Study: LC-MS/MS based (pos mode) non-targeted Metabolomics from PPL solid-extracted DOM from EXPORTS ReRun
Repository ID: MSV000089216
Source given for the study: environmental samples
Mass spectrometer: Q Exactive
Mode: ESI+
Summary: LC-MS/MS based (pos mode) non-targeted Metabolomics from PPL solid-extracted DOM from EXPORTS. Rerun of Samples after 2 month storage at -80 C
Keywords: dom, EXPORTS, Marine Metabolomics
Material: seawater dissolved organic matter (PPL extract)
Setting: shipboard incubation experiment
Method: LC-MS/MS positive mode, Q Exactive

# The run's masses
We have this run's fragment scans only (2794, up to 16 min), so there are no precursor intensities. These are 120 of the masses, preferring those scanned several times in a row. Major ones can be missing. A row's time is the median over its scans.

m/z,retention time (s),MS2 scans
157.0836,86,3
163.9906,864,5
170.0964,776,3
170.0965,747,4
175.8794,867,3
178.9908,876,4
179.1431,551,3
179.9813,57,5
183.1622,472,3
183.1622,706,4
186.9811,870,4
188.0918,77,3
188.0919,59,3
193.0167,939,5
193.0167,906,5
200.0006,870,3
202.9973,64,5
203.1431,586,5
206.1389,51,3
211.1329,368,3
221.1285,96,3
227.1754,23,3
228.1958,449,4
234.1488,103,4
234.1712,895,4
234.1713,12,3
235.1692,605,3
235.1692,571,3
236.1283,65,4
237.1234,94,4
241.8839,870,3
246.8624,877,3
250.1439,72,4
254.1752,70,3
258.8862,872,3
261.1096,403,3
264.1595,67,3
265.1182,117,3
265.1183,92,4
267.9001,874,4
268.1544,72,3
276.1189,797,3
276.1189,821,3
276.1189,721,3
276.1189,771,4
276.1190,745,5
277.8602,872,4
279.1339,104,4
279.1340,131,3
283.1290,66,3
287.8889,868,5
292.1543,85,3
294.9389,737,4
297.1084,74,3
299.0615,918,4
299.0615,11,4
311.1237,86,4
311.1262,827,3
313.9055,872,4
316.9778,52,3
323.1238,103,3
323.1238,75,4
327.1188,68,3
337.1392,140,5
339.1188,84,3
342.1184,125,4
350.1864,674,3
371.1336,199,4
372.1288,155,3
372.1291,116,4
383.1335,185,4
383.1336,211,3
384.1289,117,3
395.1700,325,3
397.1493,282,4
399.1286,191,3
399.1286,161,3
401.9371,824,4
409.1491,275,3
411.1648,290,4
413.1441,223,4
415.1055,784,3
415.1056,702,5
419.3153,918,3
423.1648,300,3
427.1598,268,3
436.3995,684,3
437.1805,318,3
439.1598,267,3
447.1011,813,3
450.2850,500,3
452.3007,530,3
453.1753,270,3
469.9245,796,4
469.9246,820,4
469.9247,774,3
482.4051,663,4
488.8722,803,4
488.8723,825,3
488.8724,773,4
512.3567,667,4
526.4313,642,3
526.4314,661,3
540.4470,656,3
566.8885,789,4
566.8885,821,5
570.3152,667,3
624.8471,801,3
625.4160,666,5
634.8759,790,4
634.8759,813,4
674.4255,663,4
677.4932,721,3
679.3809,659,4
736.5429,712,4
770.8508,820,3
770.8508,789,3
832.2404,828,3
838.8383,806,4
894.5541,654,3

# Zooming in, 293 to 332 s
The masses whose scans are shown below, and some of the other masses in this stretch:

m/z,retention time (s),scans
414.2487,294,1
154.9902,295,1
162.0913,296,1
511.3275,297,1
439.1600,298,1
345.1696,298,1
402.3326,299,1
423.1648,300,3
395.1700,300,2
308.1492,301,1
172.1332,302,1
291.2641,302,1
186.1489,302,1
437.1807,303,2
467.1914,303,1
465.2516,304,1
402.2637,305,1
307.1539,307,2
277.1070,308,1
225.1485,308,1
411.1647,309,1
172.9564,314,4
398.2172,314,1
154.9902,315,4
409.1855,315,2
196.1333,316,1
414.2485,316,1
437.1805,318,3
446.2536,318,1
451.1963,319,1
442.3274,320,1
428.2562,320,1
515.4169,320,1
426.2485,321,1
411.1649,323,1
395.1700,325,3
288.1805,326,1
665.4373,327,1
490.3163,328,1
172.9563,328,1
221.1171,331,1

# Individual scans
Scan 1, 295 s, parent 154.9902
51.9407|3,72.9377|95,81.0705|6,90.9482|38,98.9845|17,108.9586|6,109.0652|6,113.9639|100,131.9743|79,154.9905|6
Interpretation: Likely inorganic or metal-containing ion. Estimated probability 0.80.

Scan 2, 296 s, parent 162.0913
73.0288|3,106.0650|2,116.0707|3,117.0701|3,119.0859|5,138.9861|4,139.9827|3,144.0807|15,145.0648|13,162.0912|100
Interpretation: Likely formula C10H11NO ([M+H]+, ion C10H12NO+). Estimated probability 0.77.
Peak assignments:
106.0650 C7H8N+ (C3H4O lost)
117.0701 C9H9+ (CH3NO lost)
119.0859 C9H11+ (HNCO lost)
144.0807 C10H10N+ (H2O lost)
145.0648 C10H9O+ (NH3 lost)
162.0912 precursor

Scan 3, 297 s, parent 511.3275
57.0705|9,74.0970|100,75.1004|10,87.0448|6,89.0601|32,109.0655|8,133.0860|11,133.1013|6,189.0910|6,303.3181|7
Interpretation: Low-mass fragments fit 133.1013 C10H13+, 133.0860 C6H13O3+, 109.0655 C7H9O+, 89.0601 C4H9O2+, 74.0970 C4H12N+, 57.0705 C4H9+. Often a marker: 89.0601 (polyethylene glycol unit); isomers are possible.

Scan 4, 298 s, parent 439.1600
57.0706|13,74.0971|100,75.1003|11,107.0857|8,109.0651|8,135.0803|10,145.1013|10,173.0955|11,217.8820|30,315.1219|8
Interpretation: Ion formula probably C21H27O10+. This scan alone may not settle the call. Some main peaks are unassigned, so the spectrum may be mixed.

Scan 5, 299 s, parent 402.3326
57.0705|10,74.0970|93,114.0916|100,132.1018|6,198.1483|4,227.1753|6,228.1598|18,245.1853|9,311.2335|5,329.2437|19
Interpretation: Ion formula probably C21H44N3O4+. Estimated probability 0.60.
Peak assignments:
57.0705 C4H9+
74.0970 C4H12N+
114.0916 C6H12NO+
132.1018 C6H14NO2+
227.1753 C12H23N2O2+ (C9H21NO2 lost)
228.1598 C12H22NO3+ (C9H22N2O lost)
329.2437 C17H33N2O4+ (C4H11N lost)

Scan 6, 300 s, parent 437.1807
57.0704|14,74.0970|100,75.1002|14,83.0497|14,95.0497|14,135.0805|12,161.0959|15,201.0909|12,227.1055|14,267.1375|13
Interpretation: Ion formula probably C22H29O9+. Estimated probability 0.79.
Peak assignments:
57.0704 C4H9+
83.0497 C5H7O+
95.0497 C6H7O+
135.0805 C9H11O+
161.0959 C11H13O+
201.0909 C13H13O2+

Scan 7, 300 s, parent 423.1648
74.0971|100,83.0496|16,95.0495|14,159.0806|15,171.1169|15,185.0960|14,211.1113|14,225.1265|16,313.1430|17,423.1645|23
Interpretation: Likely formula C21H26O9 ([M+H]+, ion C21H27O9+). Estimated probability 0.90.
Peak assignments:
83.0496 C5H7O+
95.0495 C6H7O+
159.0806 C11H11O+
171.1169 C13H15+
185.0960 C13H13O+
211.1113 C15H15O+
423.1645 precursor

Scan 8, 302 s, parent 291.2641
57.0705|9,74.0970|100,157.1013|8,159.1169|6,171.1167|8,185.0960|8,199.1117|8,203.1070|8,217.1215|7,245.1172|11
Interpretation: Formula candidates: C15H35N2O3+, score 0.12. Low-mass fragments fit 74.0970 C4H12N+.

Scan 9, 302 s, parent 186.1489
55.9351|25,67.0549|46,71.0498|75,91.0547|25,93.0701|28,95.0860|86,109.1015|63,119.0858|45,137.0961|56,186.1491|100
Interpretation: Likely formula C10H19NO2 ([M+H]+, ion C10H20NO2+). Estimated probability 0.89.
Peak assignments:
67.0549 C5H7+ (C5H13NO2 lost)
71.0498 C4H7O+ (C6H13NO lost)
91.0547 C7H7+
93.0701 C7H9+
95.0860 C7H11+ (C3H9NO2 lost)
109.1015 C8H13+ (C2H7NO2 lost)
119.0858 C9H11+
137.0961 C9H13O+
186.1491 precursor

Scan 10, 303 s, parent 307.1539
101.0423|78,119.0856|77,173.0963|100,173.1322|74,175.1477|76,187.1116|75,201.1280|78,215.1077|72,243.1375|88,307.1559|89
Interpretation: Likely formula C17H22O5 ([M+H]+, ion C17H23O5+). Estimated probability 0.77.
Peak assignments:
119.0856 C9H11+ (C8H12O5 lost)
173.0963 C12H13O+ (C5H10O4 lost)
173.1322 C13H17+ (C4H6O5 lost)
175.1477 C13H19+ (C4H4O5 lost)
187.1116 C13H15O+ (C4H8O4 lost)
201.1280 C14H17O+ (C3H6O4 lost)
215.1077 C14H15O2+ (C3H8O3 lost)
243.1375 C16H19O2+ (CH2O2 + H2O lost)
307.1559 precursor

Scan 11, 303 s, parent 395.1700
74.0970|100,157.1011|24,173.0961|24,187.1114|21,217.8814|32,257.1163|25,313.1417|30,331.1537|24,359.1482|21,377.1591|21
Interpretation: Likely formula C20H26O8 ([M+H]+, ion C20H27O8+). Estimated probability 0.89.
Peak assignments:
157.1011 C12H13+
173.0961 C12H13O+
187.1114 C13H15O+

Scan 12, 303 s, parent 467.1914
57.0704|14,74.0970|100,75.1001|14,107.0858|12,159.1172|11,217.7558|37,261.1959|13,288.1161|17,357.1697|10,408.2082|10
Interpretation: Low-mass fragments fit 159.1172 C12H15+, 107.0858 C8H11+, 74.0970 C4H12N+, 57.0704 C4H9+.

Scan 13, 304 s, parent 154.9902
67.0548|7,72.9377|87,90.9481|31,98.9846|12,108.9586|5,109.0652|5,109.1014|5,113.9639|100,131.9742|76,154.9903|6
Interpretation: Likely inorganic or metal-containing ion. Estimated probability 0.80.

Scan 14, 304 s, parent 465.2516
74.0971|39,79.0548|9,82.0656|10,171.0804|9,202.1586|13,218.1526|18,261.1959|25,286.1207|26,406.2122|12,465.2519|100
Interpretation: Low-mass fragments fit 171.0804 C12H11O+, 82.0656 C5H8N+, 79.0548 C6H7+.

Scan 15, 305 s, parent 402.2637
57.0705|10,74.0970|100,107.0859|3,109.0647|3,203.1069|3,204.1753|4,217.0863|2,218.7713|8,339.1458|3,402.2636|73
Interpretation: Ion formula probably C24H36NO4+. Estimated probability 0.68.
Peak assignments:
57.0705 C4H9+
74.0970 C4H12N+
204.1753 C14H22N+ (C10H14O4 lost)
402.2636 precursor

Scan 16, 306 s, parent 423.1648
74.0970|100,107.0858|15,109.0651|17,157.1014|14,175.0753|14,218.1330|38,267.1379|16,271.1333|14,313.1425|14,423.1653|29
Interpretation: Ion formula probably C21H27O9+. Estimated probability 0.55.
Peak assignments:
107.0858 C8H11+
109.0651 C7H9O+
157.1014 C12H13+
175.0753 C11H11O2+
267.1379 C18H19O2+ (C3H8O7 lost)
271.1333 C17H19O3+ (C4H8O6 lost)
423.1653 precursor

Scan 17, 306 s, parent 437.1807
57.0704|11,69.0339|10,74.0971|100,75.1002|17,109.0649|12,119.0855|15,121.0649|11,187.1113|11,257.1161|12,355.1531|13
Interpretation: Composition C22H29O9+; not identified further. This scan alone may not settle the call.

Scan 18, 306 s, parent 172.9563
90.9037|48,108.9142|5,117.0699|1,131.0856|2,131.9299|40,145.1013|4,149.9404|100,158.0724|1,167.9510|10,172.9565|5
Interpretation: Likely inorganic or metal-containing ion. Estimated probability 0.80.

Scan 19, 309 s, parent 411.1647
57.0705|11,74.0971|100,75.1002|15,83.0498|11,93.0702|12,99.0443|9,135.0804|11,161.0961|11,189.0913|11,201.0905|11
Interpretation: Likely formula C20H26O9 ([M+H]+, ion C20H27O9+). Some main peaks are unassigned, so the spectrum may be mixed.

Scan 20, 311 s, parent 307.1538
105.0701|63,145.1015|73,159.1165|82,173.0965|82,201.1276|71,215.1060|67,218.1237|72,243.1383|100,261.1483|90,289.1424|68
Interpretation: Likely formula C17H22O5 ([M+H]+, ion C17H23O5+). Estimated probability 0.75.
Chance of each structure for C17H22O5 [M+H]+:
Tenulin, CC1CC2OC(=O)C3(C)C2C(OC3(C)O)C2(C)C(=O)C=CC12 0.12
none of these 0.88
Peak assignments:
105.0701 C8H9+
145.1015 C11H13+ (C6H10O5 lost)
159.1165 C12H15+ (C5H8O5 lost)
173.0965 C12H13O+ (C5H10O4 lost)
201.1276 C14H17O+ (C3H6O4 lost)
243.1383 C16H19O2+ (CH2O2 + H2O lost)
261.1483 C16H21O3+ (CH2O2 lost)

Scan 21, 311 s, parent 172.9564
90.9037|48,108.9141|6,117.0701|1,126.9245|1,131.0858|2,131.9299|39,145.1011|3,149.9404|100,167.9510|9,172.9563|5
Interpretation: Likely inorganic or metal-containing ion. Estimated probability 0.80.

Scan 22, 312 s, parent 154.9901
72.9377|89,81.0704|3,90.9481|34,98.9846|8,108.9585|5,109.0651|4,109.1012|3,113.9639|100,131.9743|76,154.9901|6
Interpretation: Likely inorganic or metal-containing ion. Estimated probability 0.80.

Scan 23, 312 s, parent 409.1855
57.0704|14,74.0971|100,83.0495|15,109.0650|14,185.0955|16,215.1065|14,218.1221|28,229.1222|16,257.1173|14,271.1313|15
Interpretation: Ion formula probably C21H29O8+.

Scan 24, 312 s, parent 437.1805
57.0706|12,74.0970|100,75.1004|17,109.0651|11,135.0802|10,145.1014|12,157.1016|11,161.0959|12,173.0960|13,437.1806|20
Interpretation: Ion formula probably C22H29O9+. This scan alone may not settle the call.

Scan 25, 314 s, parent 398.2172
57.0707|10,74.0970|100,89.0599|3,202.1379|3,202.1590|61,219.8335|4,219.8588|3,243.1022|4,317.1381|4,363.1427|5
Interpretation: Ion formula probably C20H32NO7+. This ion alone may not settle the call. Estimated probability 0.71.
Peak assignments:
57.0707 C4H9+
74.0970 C4H12N+
202.1590 C14H20N+ (C6H12O7 lost)

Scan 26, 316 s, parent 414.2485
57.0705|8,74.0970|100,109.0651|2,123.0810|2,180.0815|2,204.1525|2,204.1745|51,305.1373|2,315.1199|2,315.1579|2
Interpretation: Ion formula probably C21H36NO7+. This scan alone may not settle the call. Estimated probability 0.89.
Peak assignments:
57.0705 C4H9+
74.0970 C4H12N+
204.1745 C14H22N+

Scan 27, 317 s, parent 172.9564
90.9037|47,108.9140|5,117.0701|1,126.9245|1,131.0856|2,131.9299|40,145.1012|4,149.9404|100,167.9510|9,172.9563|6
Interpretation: Likely inorganic or metal-containing ion. Estimated probability 0.80.

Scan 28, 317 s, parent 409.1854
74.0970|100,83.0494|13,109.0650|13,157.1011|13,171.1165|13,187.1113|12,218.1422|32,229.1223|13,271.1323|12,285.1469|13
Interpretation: Ion formula probably C21H29O8+. This scan alone may not settle the call. Estimated probability 0.82.
Peak assignments:
83.0494 C5H7O+
109.0650 C7H9O+
157.1011 C12H13+
171.1165 C13H15+
187.1113 C13H15O+
229.1223 C15H17O2+ (C6H12O6 lost)

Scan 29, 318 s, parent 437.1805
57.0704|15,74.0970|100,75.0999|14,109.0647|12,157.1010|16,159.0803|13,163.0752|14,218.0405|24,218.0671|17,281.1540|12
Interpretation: Ion formula probably C22H29O9+. This scan alone may not settle the call.

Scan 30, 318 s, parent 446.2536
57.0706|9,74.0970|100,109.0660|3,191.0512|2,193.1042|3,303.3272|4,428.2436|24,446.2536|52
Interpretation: Best formula C25H35NO6 as [M+H]+; not identified further.
Peak assignments:
57.0706 C4H9+
74.0970 C4H12N+
428.2436 C25H34NO5+ (H2O lost)
446.2536 precursor

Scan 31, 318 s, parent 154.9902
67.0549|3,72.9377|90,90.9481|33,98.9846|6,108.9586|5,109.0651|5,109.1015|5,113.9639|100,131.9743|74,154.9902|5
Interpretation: Likely inorganic or metal-containing ion. Estimated probability 0.80.

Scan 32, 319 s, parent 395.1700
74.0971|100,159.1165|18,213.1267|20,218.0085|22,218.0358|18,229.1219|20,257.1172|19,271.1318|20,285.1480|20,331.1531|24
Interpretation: Likely formula C20H26O8 ([M+H]+, ion C20H27O8+). This scan alone may not settle the call. Estimated probability 0.88.
Chance of each structure for C20H26O8 [M+H]+:
Glaucarubolone, CC1=CC(=O)C(O)C2(C)C1CC1OC(=O)C(O)C3C(C)C(O)C4(O)OCC13C42 0.08
CC1COC2CC34C5CC(C(C)(C)C)C36C(OC(=O)C6O)OC4(C(=O)O5)C12O 0.03
none of these 0.89
Peak assignments:
159.1165 C12H15+
229.1219 C15H17O2+ (C5H10O6 lost)
257.1172 C16H17O3+ (C4H10O5 lost)

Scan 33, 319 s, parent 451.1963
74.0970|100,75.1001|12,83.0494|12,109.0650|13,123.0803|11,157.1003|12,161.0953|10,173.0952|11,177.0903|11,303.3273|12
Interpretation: Ion formula probably C23H31O9+. This scan alone may not settle the call. Some main peaks are unassigned, so the spectrum may be mixed.

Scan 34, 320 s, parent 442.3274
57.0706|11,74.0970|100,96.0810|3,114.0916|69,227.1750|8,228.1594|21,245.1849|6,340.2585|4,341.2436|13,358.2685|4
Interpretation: Ion formula probably C23H44N3O5+. Estimated probability 0.63.
Peak assignments:
57.0706 C4H9+
74.0970 C4H12N+
114.0916 C6H12NO+
227.1750 C12H23N2O2+
228.1594 C12H22NO3+
341.2436 C18H33N2O4+ (C5H11NO lost)

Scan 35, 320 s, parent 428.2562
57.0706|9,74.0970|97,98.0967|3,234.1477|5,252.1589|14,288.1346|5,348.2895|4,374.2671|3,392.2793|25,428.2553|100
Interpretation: Precursor loses HCl to 392.2793. Low-mass fragments fit 74.0970 C4H12N+.

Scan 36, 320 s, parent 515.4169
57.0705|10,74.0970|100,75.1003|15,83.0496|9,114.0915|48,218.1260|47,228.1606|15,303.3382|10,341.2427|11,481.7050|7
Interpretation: Formula candidates: C27H55N4O5+, score 0.28. Low-mass fragments fit 114.0915 C6H12NO+, 83.0496 C5H7O+, 74.0970 C4H12N+.

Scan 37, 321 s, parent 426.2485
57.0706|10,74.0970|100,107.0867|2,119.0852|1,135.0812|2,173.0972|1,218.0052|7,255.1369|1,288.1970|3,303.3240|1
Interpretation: Formula candidates: C22H36NO7+, score 0.67. Low-mass fragments fit 74.0970 C4H12N+.

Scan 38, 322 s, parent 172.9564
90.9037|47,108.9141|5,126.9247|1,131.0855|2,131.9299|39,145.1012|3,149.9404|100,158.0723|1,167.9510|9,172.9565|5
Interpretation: Likely inorganic or metal-containing ion. Estimated probability 0.80.

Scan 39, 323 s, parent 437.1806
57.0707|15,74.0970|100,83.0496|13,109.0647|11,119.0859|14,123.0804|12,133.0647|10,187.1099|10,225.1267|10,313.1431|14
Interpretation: Ion formula probably C22H29O9+.

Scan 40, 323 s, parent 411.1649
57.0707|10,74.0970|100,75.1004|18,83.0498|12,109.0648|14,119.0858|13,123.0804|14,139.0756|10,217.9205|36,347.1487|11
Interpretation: Ion formula probably C20H27O9+. Some main peaks are unassigned, so the spectrum may be mixed.

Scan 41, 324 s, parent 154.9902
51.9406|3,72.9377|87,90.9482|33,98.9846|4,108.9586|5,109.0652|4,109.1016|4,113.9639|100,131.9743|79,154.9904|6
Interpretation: Likely inorganic or metal-containing ion. Estimated probability 0.80.

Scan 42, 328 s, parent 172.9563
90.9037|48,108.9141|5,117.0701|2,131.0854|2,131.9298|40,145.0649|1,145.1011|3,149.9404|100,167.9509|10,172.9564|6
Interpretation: Likely inorganic or metal-containing ion. Estimated probability 0.80.

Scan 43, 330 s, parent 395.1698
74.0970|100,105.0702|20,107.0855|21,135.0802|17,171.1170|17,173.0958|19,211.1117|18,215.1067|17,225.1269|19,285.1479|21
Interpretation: Likely formula C20H26O8 ([M+H]+, ion C20H27O8+). Estimated probability 0.91.
Chance of each structure for C20H26O8 [M+H]+:
Glaucarubolone, CC1=CC(=O)C(O)C2(C)C1CC1OC(=O)C(O)C3C(C)C(O)C4(O)OCC13C42 0.13
CC1=CC(=O)CC2(C)C1CC1OC(=O)C(O)C3(O)C4(C)OCC13C2C(O)C4O 0.03
none of these 0.84
Peak assignments:
105.0702 C8H9+
107.0855 C8H11+
135.0802 C9H11O+
171.1170 C13H15+
173.0958 C12H13O+
211.1117 C15H15O+ (C5H12O7 lost)
215.1067 C14H15O2+ (C6H12O6 lost)

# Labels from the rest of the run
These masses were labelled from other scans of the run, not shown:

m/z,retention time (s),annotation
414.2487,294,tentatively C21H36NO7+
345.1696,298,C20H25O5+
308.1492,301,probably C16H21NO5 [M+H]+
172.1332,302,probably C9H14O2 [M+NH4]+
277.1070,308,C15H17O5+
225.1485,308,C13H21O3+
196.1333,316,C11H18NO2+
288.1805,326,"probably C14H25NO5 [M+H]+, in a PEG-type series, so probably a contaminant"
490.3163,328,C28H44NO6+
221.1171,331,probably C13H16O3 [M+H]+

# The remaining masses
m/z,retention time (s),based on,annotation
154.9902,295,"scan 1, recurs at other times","probably an inorganic or metal-containing ion (perhaps background, or a peak's tail)"
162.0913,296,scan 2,probably C10H11NO [M+H]+
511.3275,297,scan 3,not assigned
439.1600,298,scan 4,tentatively C21H27O10+ (the spectrum may be mixed)
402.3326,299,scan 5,tentatively C21H44N3O4+
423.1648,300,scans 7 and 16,probably C21H26O9 [M+H]+
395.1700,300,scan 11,probably C20H26O8 [M+H]+
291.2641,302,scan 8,not assigned
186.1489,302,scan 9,probably C10H19NO2 [M+H]+
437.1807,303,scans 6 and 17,tentatively C22H29O9+
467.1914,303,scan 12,not assigned
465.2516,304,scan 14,not assigned
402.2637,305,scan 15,tentatively C24H36NO4+
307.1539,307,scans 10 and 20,probably C17H22O5 [M+H]+
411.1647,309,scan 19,probably C20H26O9 [M+H]+ (the spectrum may be mixed)
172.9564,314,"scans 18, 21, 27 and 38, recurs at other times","probably an inorganic or metal-containing ion (perhaps background, or a peak's tail)"
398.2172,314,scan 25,tentatively C20H32NO7+
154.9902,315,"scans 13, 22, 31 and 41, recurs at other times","probably an inorganic or metal-containing ion (perhaps background, or a peak's tail)"
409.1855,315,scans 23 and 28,tentatively C21H29O8+
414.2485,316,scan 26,tentatively C21H36NO7+
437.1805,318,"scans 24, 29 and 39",tentatively C22H29O9+
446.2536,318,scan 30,probably C25H35NO6 [M+H]+
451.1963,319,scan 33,tentatively C23H31O9+ (the spectrum may be mixed)
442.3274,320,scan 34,tentatively C23H44N3O5+
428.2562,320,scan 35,not assigned
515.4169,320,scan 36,not assigned
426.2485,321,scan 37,not assigned
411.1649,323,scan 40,tentatively C20H27O9+ (the spectrum may be mixed)
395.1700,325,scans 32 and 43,probably C20H26O8 [M+H]+
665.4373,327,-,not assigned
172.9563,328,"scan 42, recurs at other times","probably an inorganic or metal-containing ion (perhaps background, or a peak's tail)"